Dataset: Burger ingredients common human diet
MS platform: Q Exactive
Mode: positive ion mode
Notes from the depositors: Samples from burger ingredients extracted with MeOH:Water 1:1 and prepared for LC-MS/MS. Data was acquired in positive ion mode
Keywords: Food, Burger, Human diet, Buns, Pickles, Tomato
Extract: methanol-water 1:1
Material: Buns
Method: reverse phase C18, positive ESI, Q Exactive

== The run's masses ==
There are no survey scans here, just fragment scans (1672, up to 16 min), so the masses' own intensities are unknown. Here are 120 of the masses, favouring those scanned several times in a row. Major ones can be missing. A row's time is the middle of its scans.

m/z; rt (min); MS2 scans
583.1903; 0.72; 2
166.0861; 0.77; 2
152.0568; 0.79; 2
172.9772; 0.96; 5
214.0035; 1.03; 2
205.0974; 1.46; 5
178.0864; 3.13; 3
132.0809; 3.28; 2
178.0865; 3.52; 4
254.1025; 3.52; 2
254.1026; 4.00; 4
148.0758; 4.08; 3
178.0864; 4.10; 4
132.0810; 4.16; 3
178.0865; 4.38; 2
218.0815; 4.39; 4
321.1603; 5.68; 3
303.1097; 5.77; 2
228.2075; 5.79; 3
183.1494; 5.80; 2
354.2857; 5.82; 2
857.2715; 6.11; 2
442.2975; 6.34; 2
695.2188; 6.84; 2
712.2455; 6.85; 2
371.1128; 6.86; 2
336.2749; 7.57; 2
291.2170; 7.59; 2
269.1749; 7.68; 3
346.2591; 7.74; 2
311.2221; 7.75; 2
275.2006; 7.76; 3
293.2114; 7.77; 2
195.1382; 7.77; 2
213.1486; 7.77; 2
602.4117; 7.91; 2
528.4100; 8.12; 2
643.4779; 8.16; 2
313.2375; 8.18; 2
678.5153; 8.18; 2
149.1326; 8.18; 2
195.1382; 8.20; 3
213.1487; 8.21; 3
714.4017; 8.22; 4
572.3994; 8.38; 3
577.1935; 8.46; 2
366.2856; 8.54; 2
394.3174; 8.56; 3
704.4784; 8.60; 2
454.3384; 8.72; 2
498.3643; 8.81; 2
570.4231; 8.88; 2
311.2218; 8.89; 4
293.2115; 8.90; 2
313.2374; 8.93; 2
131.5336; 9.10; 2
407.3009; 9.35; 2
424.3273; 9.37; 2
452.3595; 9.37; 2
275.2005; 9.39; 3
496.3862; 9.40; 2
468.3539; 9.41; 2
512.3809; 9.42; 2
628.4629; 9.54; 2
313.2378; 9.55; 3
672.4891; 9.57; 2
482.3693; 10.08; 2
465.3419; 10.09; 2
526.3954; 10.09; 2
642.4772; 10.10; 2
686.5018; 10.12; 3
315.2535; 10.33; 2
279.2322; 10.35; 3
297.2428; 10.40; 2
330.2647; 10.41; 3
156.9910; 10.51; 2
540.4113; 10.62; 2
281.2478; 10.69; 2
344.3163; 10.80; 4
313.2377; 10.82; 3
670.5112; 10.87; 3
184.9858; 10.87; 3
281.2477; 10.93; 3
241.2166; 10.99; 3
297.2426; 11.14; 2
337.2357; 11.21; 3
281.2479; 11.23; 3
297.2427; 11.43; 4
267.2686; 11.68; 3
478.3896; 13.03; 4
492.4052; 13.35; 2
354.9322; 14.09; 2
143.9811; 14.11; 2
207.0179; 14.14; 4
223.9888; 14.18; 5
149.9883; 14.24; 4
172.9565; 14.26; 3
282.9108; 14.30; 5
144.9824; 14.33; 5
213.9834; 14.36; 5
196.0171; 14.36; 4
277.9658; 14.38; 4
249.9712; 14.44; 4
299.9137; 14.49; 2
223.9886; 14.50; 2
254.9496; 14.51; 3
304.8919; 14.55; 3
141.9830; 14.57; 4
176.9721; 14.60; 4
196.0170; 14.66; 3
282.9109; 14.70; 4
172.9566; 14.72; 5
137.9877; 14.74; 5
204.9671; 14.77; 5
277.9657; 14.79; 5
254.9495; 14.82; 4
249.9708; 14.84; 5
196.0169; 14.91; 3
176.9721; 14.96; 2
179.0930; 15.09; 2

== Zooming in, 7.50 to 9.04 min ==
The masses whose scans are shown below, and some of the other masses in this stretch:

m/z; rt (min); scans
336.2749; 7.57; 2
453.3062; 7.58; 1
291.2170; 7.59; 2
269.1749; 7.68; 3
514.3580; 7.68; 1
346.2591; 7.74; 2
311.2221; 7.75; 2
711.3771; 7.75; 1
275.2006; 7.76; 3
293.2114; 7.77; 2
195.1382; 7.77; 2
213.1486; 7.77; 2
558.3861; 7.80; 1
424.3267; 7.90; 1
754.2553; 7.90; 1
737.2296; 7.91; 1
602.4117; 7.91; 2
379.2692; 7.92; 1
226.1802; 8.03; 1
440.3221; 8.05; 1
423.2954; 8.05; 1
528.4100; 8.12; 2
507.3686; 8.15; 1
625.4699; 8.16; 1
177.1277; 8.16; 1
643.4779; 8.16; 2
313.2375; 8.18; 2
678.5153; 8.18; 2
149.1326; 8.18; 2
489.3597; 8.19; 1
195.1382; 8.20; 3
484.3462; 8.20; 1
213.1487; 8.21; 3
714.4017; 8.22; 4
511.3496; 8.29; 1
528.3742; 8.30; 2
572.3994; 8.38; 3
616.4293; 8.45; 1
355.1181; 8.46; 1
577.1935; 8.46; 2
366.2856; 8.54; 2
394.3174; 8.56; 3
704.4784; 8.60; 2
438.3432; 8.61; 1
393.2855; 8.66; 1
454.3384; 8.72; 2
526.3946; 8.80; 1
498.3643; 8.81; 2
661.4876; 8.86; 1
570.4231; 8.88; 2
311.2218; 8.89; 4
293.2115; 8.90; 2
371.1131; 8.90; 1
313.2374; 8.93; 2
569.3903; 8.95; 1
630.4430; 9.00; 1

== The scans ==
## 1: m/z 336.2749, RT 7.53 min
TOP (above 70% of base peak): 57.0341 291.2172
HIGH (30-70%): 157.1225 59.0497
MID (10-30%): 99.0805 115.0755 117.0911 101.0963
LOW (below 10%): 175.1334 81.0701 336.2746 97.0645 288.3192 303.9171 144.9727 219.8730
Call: Ion formula C17H38NO5+; adduct and structure open. Likely class: Organooxygen compounds.
Annotated peaks: 57.0341 C3H5O+ | 59.0497 C3H7O+ | 81.0701 C6H9+ | 97.0645 C6H9O+ | 99.0805 C6H11O+ | 101.0963 C6H13O+ | 115.0755 C6H11O2+ | 117.0911 C6H13O2+ | 157.1225 C9H17O2+ | 175.1334 C9H19O3+ | 291.2172 C15H31O5+ | 336.2746 precursor

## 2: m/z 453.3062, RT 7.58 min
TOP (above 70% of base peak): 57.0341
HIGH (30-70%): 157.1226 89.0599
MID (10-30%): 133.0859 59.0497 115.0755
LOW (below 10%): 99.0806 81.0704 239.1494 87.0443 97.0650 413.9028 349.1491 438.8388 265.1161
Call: Ion formula C22H45O9+; adduct and structure open. Another ion of the same compound would help confirm this.
Annotated peaks: 57.0341 C3H5O+ | 59.0497 C3H7O+ | 81.0704 C6H9+ | 87.0443 C4H7O2+ | 89.0599 C4H9O2+ | 97.0650 C6H9O+ | 99.0806 C6H11O+ | 115.0755 C6H11O2+ | 133.0859 C6H13O3+ | 157.1226 C9H17O2+ | 239.1494 C10H23O6+

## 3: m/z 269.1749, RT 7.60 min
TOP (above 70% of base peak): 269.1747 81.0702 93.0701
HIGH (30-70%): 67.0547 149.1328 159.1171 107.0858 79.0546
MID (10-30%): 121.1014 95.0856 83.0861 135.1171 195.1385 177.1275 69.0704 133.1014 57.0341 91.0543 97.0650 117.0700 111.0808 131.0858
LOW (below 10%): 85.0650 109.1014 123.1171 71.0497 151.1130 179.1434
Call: Ion formula C15H25O4+; adduct and structure open.
Annotated peaks: 57.0341 C3H5O+ | 67.0547 C5H7+ | 69.0704 C5H9+ | 71.0497 C4H7O+ | 79.0546 C6H7+ | 81.0702 C6H9+ | 83.0861 C6H11+ | 85.0650 C5H9O+ | 91.0543 C7H7+ | 93.0701 C7H9+ | 95.0856 C7H11+ | 97.0650 C6H9O+ | 107.0858 C8H11+ | 109.1014 C8H13+ | 111.0808 C7H11O+ | 117.0700 C9H9+ | 121.1014 C9H13+ | 123.1171 C9H15+ | 131.0858 C10H11+ | 133.1014 C10H13+ | 135.1171 C10H15+ | 149.1328 C11H17+ | 151.1130 C10H15O+ | 159.1171 C12H15+ | 177.1275 C12H17O+ | 179.1434 C12H19O+ | 195.1385 C12H19O2+ | 269.1747 precursor

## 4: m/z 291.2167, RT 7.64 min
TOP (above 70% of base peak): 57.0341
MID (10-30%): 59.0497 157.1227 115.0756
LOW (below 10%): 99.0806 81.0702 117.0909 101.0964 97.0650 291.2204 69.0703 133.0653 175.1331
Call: Ion formula C15H31O5+; adduct and structure open.
Annotated peaks: 57.0341 C3H5O+ | 59.0497 C3H7O+ | 81.0702 C6H9+ | 99.0806 C6H11O+ | 115.0756 C6H11O2+ | 157.1227 C9H17O2+ | 291.2204 precursor

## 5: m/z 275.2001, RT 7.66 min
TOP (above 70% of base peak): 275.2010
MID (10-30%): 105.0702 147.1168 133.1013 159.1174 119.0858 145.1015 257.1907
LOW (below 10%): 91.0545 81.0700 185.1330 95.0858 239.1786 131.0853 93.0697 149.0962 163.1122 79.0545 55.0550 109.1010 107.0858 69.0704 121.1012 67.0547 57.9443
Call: Ion formula C18H27O2+; adduct and structure open. Likely class: Fatty Acyls. Possibly formed in the source.
Annotated peaks: 55.0550 C4H7+ | 67.0547 C5H7+ | 69.0704 C5H9+ | 79.0545 C6H7+ | 81.0700 C6H9+ | 91.0545 C7H7+ | 93.0697 C7H9+ | 95.0858 C7H11+ | 105.0702 C8H9+ | 107.0858 C8H11+ | 109.1010 C8H13+ | 119.0858 C9H11+ | 121.1012 C9H13+ | 131.0853 C10H11+ | 133.1013 C10H13+ | 145.1015 C11H13+ | 147.1168 C11H15+ | 149.0962 C10H13O+ | 159.1174 C12H15+ | 163.1122 C11H15O+ | 185.1330 C14H17+ | 257.1907 C18H25O+ | 275.2010 precursor

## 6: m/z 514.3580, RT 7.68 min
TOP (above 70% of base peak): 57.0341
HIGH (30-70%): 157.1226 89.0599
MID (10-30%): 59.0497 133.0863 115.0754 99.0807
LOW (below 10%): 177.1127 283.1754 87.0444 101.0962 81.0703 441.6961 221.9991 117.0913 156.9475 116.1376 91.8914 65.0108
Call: Likely formula C24H48O10 ([M+NH4]+, ion C24H52NO10+). Likely class: Organooxygen compounds.
Annotated peaks: 57.0341 C3H5O+ | 59.0497 C3H7O+ | 81.0703 C6H9+ | 87.0444 C4H7O2+ | 89.0599 C4H9O2+ | 99.0807 C6H11O+ | 101.0962 C6H13O+ | 115.0754 C6H11O2+ | 133.0863 C6H13O3+ | 157.1226 C9H17O2+ | 177.1127 C8H17O4+ | 283.1754 C12H27O7+
Chance of each structure for C24H48O10 [M+NH4]+: 0.17 C=CCOCC(C)OCC(C)OCC(C)OCCOCCOCCOCCOCCOCCO (in silico) | 0.83 not listed

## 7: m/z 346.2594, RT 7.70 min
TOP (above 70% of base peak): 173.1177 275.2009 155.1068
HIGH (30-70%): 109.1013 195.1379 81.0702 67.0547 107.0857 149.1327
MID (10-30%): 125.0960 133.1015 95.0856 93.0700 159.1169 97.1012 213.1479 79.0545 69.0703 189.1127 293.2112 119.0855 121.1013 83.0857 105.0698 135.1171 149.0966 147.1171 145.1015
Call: Likely formula C18H32O5 ([M+NH4]+, ion C18H36NO5+). Likely class: Fatty Acyls.
Annotated peaks: 67.0547 C5H7+ | 69.0703 C5H9+ | 79.0545 C6H7+ | 81.0702 C6H9+ | 83.0857 C6H11+ | 93.0700 C7H9+ | 95.0856 C7H11+ | 97.1012 C7H13+ | 105.0698 C8H9+ | 107.0857 C8H11+ | 109.1013 C8H13+ | 119.0855 C9H11+ | 121.1013 C9H13+ | 125.0960 C8H13O+ | 133.1015 C10H13+ | 135.1171 C10H15+ | 145.1015 C11H13+ | 147.1171 C11H15+ | 149.0966 C10H13O+ | 149.1327 C11H17+ | 155.1068 C9H15O2+ | 159.1169 C12H15+ | 173.1177 C9H17O3+ | 189.1127 C9H17O4+ | 275.2009 C18H27O2+ | 293.2112 C18H29O3+

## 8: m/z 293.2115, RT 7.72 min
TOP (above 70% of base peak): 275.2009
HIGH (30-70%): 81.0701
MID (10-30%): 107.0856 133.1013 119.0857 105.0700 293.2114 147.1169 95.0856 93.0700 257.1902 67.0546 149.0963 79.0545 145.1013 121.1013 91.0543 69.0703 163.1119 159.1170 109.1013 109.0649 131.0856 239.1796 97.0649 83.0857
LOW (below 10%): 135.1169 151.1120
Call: Appears at about the same time as scan 7, and the two masses fit one molecule, C18H32O5, as [M+NH4]+ there and [M+H-2H2O]+ here. So this ion is probably C18H29O3+.
Annotated peaks: 67.0546 C5H7+ | 69.0703 C5H9+ | 79.0545 C6H7+ | 81.0701 C6H9+ | 83.0857 C6H11+ | 91.0543 C7H7+ | 93.0700 C7H9+ | 95.0856 C7H11+ | 97.0649 C6H9O+ | 105.0700 C8H9+ | 107.0856 C8H11+ | 109.0649 C7H9O+ | 109.1013 C8H13+ | 119.0857 C9H11+ | 121.1013 C9H13+ | 131.0856 C10H11+ | 133.1013 C10H13+ | 135.1169 C10H15+ | 145.1013 C11H13+ | 147.1169 C11H15+ | 149.0963 C10H13O+ | 151.1120 C10H15O+ | 159.1170 C12H15+ | 163.1119 C11H15O+ | 239.1796 C18H23+ | 257.1902 C18H25O+ | 275.2009 C18H27O2+ | 293.2114 precursor

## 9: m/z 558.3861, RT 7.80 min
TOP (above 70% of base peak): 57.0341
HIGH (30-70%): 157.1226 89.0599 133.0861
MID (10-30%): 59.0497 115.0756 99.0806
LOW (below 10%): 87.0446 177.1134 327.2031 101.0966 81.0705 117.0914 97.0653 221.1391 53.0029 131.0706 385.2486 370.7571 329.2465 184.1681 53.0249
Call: Likely formula C26H52O11 ([M+NH4]+, ion C26H56NO11+). Likely class: Organooxygen compounds.
Annotated peaks: 57.0341 C3H5O+ | 59.0497 C3H7O+ | 81.0705 C6H9+ | 87.0446 C4H7O2+ | 89.0599 C4H9O2+ | 99.0806 C6H11O+ | 101.0966 C6H13O+ | 115.0756 C6H11O2+ | 133.0861 C6H13O3+ | 157.1226 C9H17O2+
Chance of each structure for C26H52O11 [M+NH4]+: 0.18 C=CCOCC(C)OCC(C)OCC(C)OCCOCCOCCOCCOCCOCCOCCO (in silico) | 0.82 not listed

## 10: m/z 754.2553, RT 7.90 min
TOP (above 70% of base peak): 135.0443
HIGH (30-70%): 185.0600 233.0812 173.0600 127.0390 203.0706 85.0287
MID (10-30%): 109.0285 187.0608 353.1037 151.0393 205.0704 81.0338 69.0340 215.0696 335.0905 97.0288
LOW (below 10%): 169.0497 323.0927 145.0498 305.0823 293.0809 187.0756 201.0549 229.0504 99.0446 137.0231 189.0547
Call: Likely formula C34H40O18 ([M+NH4]+, ion C34H44NO18+). Likely class: Lignan glycosides.
Annotated peaks: 69.0340 C4H5O+ | 81.0338 C5H5O+ | 85.0287 C4H5O2+ | 97.0288 C5H5O2+ | 99.0446 C5H7O2+ | 109.0285 C6H5O2+ | 127.0390 C6H7O3+ | 135.0443 C8H7O2+ | 137.0231 C7H5O3+ | 145.0498 C6H9O4+ | 151.0393 C8H7O3+ | 169.0497 C8H9O4+ | 173.0600 C11H9O2+ | 185.0600 C12H9O2+ | 187.0608 C8H11O5+ | 187.0756 C12H11O2+ | 201.0549 C12H9O3+ | 203.0706 C12H11O3+ | 205.0704 C8H13O6+ | 215.0696 C13H11O3+ | 229.0504 C13H9O4+ | 233.0812 C13H13O4+ | 293.0809 C18H13O4+ | 305.0823 C19H13O4+ | 323.0927 C19H15O5+

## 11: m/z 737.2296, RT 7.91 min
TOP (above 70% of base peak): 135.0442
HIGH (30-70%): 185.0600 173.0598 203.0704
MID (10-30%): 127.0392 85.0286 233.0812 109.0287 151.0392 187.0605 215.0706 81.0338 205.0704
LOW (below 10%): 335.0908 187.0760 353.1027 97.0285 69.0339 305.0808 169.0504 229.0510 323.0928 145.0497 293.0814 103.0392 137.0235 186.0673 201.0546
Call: Appears at about the same time as scan 10, and the two masses fit one molecule, C34H40O18, as [M+NH4]+ there and [M+H]+ here. The ion is then C34H41O18+.
Annotated peaks: 69.0339 C4H5O+ | 81.0338 C5H5O+ | 85.0286 C4H5O2+ | 97.0285 C5H5O2+ | 103.0392 C4H7O3+ | 109.0287 C6H5O2+ | 127.0392 C6H7O3+ | 135.0442 C8H7O2+ | 137.0235 C7H5O3+ | 145.0497 C6H9O4+ | 151.0392 C8H7O3+ | 169.0504 C8H9O4+ | 173.0598 C11H9O2+ | 185.0600 C12H9O2+ | 187.0605 C8H11O5+ | 187.0760 C12H11O2+ | 201.0546 C12H9O3+ | 203.0704 C12H11O3+ | 205.0704 C8H13O6+ | 215.0706 C13H11O3+ | 233.0812 C13H13O4+ | 293.0814 C18H13O4+ | 305.0808 C19H13O4+ | 323.0928 C19H15O5+ | 353.1027 C20H17O6+

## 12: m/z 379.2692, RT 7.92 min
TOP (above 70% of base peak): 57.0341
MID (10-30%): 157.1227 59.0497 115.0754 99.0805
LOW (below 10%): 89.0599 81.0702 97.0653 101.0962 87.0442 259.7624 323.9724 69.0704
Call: Tentative composition C19H39O7+. Likely class: Organooxygen compounds.
Annotated peaks: 57.0341 C3H5O+ | 59.0497 C3H7O+ | 81.0702 C6H9+ | 89.0599 C4H9O2+ | 99.0805 C6H11O+ | 115.0754 C6H11O2+ | 157.1227 C9H17O2+

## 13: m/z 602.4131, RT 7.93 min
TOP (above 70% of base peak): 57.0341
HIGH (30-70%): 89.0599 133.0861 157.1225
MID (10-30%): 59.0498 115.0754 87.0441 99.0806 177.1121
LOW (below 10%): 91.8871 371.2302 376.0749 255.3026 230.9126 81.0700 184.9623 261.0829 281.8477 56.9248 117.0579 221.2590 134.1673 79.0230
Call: Likely formula C28H56O12 ([M+NH4]+, ion C28H60NO12+).
Annotated peaks: 57.0341 C3H5O+ | 59.0498 C3H7O+ | 87.0441 C4H7O2+ | 89.0599 C4H9O2+ | 99.0806 C6H11O+ | 115.0754 C6H11O2+ | 133.0861 C6H13O3+ | 157.1225 C9H17O2+ | 177.1121 C8H17O4+
Chance of each structure for C28H56O12 [M+NH4]+: 0.16 C=CCOCC(C)OCC(C)OCC(C)OCCOCCOCCOCCOCCOCCOCCOCCO (in silico) | 0.84 not listed

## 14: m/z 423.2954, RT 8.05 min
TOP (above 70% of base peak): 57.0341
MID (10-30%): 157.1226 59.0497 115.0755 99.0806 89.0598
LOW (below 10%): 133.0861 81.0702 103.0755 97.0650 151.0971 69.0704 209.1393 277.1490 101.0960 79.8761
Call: Likely formula C21H42O8 ([M+H]+, ion C21H43O8+). Likely class: Organooxygen compounds.
Annotated peaks: 57.0341 C3H5O+ | 59.0497 C3H7O+ | 81.0702 C6H9+ | 89.0598 C4H9O2+ | 99.0806 C6H11O+ | 103.0755 C5H11O2+ | 115.0755 C6H11O2+ | 133.0861 C6H13O3+ | 157.1226 C9H17O2+
Chance of each structure for C21H42O8 [M+H]+: 0.15 C=CCOCC(C)OCC(C)OCC(C)OCC(C)OCCOCCOCCO (in silico) | 0.85 not listed

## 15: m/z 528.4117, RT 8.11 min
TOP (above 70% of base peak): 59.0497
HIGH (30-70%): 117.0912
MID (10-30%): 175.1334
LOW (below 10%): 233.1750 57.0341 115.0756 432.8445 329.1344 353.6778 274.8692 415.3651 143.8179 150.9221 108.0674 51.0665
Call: Likely formula C26H54O9 ([M+NH4]+, ion C26H58NO9+). Likely class: Organooxygen compounds.
Annotated peaks: 57.0341 C3H5O+ | 59.0497 C3H7O+ | 117.0912 C6H13O2+ | 175.1334 C9H19O3+ | 233.1750 C12H25O4+
Chance of each structure for C26H54O9 [M+NH4]+: 0.35 CCOC(C)COC(C)COC(C)COC(C)COC(C)COC(C)COC(C)COC(C)CO | 0.19 CCOCC(C)OCC(C)OCC(C)OCC(C)OCC(C)OCC(C)OCC(C)OCC(C)O | 0.46 not listed

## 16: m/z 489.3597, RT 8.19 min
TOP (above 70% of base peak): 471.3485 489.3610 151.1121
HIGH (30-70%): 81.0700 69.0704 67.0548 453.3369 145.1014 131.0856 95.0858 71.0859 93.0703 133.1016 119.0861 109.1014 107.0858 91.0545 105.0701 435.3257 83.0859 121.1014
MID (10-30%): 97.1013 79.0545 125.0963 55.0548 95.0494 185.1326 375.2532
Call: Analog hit: 2alpha,3beta,12alpha,21,24(R),25-Hexahydroxylanost-8-ene | CC(C)(O)C(O)CCC(CO)C1CCC2(C)C3=C(CC(O)C12C)C1(C)CC(O)C(O)C(C)(C)C1CC3 | [M+H-2H2O]+ | delta +15.9949 | +O. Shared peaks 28, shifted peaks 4. That gives C30H49O5+. The link is tentative.
Annotated peaks: 55.0548 C4H7+ | 67.0548 C5H7+ | 69.0704 C5H9+ | 79.0545 C6H7+ | 81.0700 C6H9+ | 83.0859 C6H11+ | 91.0545 C7H7+ | 93.0703 C7H9+ | 95.0494 C6H7O+ | 95.0858 C7H11+ | 105.0701 C8H9+ | 107.0858 C8H11+ | 109.1014 C8H13+ | 119.0861 C9H11+ | 121.1014 C9H13+ | 125.0963 C8H13O+ | 131.0856 C10H11+ | 133.1016 C10H13+ | 145.1014 C11H13+ | 185.1326 C14H17+ | 435.3257 C30H43O2+ | 453.3369 C30H45O3+ | 471.3485 C30H47O4+ | 489.3610 precursor

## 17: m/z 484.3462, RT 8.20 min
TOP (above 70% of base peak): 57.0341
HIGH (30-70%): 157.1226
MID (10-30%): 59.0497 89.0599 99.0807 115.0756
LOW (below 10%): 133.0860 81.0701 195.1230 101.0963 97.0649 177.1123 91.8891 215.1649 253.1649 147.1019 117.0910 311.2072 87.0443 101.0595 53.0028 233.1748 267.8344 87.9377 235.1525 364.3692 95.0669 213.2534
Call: Likely formula C23H46O9 ([M+NH4]+, ion C23H50NO9+). Likely class: Organooxygen compounds.
Annotated peaks: 57.0341 C3H5O+ | 59.0497 C3H7O+ | 81.0701 C6H9+ | 89.0599 C4H9O2+ | 97.0649 C6H9O+ | 99.0807 C6H11O+ | 101.0963 C6H13O+ | 115.0756 C6H11O2+ | 133.0860 C6H13O3+ | 157.1226 C9H17O2+ | 177.1123 C8H17O4+ | 195.1230 C8H19O5+
Chance of each structure for C23H46O9 [M+NH4]+: 0.15 C=CCOCC(C)OCC(C)OCC(C)OCC(C)OCCOCCOCCOCCO (in silico) | 0.85 not listed

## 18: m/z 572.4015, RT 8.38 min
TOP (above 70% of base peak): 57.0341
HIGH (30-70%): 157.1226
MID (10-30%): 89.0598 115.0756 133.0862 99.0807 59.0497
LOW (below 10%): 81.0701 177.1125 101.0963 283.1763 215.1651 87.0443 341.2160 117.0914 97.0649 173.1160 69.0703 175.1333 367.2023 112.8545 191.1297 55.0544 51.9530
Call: Likely formula C27H54O11 ([M+NH4]+, ion C27H58NO11+). Likely class: Organooxygen compounds.
Annotated peaks: 57.0341 C3H5O+ | 59.0497 C3H7O+ | 81.0701 C6H9+ | 87.0443 C4H7O2+ | 89.0598 C4H9O2+ | 99.0807 C6H11O+ | 101.0963 C6H13O+ | 115.0756 C6H11O2+ | 133.0862 C6H13O3+ | 157.1226 C9H17O2+ | 177.1125 C8H17O4+ | 215.1651 C12H23O3+ | 283.1763 C12H27O7+
Chance of each structure for C27H54O11 [M+NH4]+: 0.18 C=CCOCC(C)OCC(C)OCC(C)OCC(C)OCCOCCOCCOCCOCCOCCO (in silico) | 0.82 not listed

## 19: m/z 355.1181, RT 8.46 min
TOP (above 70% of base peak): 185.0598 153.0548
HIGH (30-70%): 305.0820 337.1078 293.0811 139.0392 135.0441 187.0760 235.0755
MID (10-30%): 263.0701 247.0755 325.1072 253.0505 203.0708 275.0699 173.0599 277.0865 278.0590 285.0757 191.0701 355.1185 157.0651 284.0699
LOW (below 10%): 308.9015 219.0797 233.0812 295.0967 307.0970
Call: Ion formula C20H19O6+; adduct and structure open.
Annotated peaks: 135.0441 C8H7O2+ | 139.0392 C7H7O3+ | 153.0548 C8H9O3+ | 157.0651 C11H9O+ | 173.0599 C11H9O2+ | 185.0598 C12H9O2+ | 187.0760 C12H11O2+ | 191.0701 C11H11O3+ | 203.0708 C12H11O3+ | 233.0812 C13H13O4+ | 235.0755 C16H11O2+ | 247.0755 C17H11O2+ | 253.0505 C15H9O4+ | 263.0701 C17H11O3+ | 275.0699 C18H11O3+ | 277.0865 C18H13O3+ | 285.0757 C16H13O5+ | 293.0811 C18H13O4+ | 295.0967 C18H15O4+ | 305.0820 C19H13O4+ | 307.0970 C19H15O4+ | 325.1072 C19H17O5+ | 337.1078 C20H17O5+ | 355.1185 precursor

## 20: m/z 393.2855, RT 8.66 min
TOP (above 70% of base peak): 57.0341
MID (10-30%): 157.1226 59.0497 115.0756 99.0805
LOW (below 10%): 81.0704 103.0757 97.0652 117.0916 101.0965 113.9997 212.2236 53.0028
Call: Tentative composition C20H41O7+. Likely class: Organooxygen compounds.
Annotated peaks: 57.0341 C3H5O+ | 59.0497 C3H7O+ | 81.0704 C6H9+ | 99.0805 C6H11O+ | 103.0757 C5H11O2+ | 115.0756 C6H11O2+ | 157.1226 C9H17O2+

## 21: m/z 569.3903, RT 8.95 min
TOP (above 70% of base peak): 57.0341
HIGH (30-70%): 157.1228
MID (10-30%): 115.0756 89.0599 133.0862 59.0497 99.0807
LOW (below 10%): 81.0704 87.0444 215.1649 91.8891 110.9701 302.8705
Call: Ion formula C28H57O11+; adduct and structure open. Another ion of the same compound would help confirm this.
Annotated peaks: 57.0341 C3H5O+ | 59.0497 C3H7O+ | 81.0704 C6H9+ | 87.0444 C4H7O2+ | 89.0599 C4H9O2+ | 99.0807 C6H11O+ | 115.0756 C6H11O2+ | 133.0862 C6H13O3+ | 157.1228 C9H17O2+ | 215.1649 C12H23O3+

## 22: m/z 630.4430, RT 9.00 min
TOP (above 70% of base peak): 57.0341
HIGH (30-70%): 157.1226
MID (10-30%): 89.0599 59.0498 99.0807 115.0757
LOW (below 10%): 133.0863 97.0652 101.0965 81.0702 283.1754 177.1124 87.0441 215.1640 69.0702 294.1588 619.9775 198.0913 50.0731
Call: Likely formula C30H60O12 ([M+NH4]+, ion C30H64NO12+). Likely class: Organooxygen compounds.
Annotated peaks: 57.0341 C3H5O+ | 59.0498 C3H7O+ | 81.0702 C6H9+ | 89.0599 C4H9O2+ | 97.0652 C6H9O+ | 99.0807 C6H11O+ | 101.0965 C6H13O+ | 115.0757 C6H11O2+ | 133.0863 C6H13O3+ | 157.1226 C9H17O2+ | 283.1754 C12H27O7+
Chance of each structure for C30H60O12 [M+NH4]+: 0.17 C=CCOCC(C)OCC(C)OCC(C)OCC(C)OCC(C)OCCOCCOCCOCCOCCOCCO (in silico) | 0.83 not listed

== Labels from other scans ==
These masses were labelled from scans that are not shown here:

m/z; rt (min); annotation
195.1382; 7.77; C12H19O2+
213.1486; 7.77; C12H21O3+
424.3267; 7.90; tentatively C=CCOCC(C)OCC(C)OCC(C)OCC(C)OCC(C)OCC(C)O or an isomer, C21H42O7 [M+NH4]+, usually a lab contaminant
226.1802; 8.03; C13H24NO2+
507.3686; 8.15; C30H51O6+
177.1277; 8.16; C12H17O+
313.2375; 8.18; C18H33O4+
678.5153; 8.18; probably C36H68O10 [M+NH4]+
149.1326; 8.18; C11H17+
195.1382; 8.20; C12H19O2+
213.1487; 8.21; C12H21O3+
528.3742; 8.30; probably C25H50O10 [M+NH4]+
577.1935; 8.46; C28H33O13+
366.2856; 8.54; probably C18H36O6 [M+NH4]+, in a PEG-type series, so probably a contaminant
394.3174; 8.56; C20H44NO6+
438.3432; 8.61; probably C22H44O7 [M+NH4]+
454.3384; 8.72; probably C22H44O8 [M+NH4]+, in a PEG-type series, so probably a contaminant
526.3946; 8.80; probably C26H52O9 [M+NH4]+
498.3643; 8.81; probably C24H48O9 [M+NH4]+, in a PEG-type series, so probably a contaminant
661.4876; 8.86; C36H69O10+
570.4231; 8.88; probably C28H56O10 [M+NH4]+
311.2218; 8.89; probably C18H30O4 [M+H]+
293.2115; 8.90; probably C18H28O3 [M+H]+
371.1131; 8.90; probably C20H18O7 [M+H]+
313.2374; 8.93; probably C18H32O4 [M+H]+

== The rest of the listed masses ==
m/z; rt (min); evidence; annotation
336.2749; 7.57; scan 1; C17H38NO5+
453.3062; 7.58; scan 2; probably C22H45O9+, in a PEG-type series, so probably a contaminant
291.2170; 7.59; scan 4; C15H31O5+
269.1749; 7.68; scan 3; C15H25O4+
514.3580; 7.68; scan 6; probably C24H48O10 [M+NH4]+, in a PEG-type series, so probably a contaminant
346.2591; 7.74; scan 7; probably C18H32O5 [M+NH4]+
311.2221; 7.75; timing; probably [M+H-H2O]+ of the molecule that gives 346.2591 (C18H32O5)
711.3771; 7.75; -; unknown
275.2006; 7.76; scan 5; C18H27O2+
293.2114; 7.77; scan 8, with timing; probably [M+H-2H2O]+ of the molecule that gives 346.2591 (C18H32O5)
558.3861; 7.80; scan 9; probably C26H52O11 [M+NH4]+, in a PEG-type series, so probably a contaminant
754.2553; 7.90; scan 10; probably C34H40O18 [M+NH4]+
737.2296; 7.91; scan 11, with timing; probably [M+H]+ of the molecule that gives 754.2553 (C34H40O18)
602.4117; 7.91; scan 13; probably C28H56O12 [M+NH4]+, in a PEG-type series, so probably a contaminant
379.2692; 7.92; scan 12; tentatively C19H39O7+
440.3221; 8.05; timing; probably [M+NH4]+ of the molecule that gives 423.2954 (C21H42O8)
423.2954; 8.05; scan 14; probably C21H42O8 [M+H]+
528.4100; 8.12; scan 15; probably C26H54O9 [M+NH4]+
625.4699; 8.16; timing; probably [M+H-2H2O]+ of the molecule that gives 678.5153 (C36H68O10)
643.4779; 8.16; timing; probably [M+H-H2O]+ of the molecule that gives 678.5153 (C36H68O10)
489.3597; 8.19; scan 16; C30H49O5+
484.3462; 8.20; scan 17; probably C23H46O9 [M+NH4]+
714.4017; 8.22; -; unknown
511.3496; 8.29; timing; probably [M+H]+ of the molecule that gives 528.3742 (C25H50O10)
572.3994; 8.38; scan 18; probably C27H54O11 [M+NH4]+
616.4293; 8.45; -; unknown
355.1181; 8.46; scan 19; C20H19O6+
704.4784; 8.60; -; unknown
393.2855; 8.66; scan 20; tentatively C20H41O7+
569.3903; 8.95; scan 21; probably C28H57O11+
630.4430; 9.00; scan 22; probably C30H60O12 [M+NH4]+, in a PEG-type series, so probably a contaminant

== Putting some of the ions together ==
- At 7.74 min, 3 masses probably come from one molecule, C18H32O5: 346.2591 [M+NH4]+, 311.2221 [M+H-H2O]+ and 293.2114 [M+H-2H2O]+.
- At 7.90 min, 2 masses probably come from one molecule, C34H40O18: 754.2553 [M+NH4]+ and 737.2296 [M+H]+.
- At 8.05 min, 2 masses probably come from one molecule, C21H42O8: 423.2954 [M+H]+ and 440.3221 [M+NH4]+.
- At 8.18 min, 3 masses probably come from one molecule, C36H68O10: 678.5153 [M+NH4]+, 643.4779 [M+H-H2O]+ and 625.4699 [M+H-2H2O]+.
- At 8.30 min, 2 masses probably come from one molecule, C25H50O10: 528.3742 [M+NH4]+ and 511.3496 [M+H]+.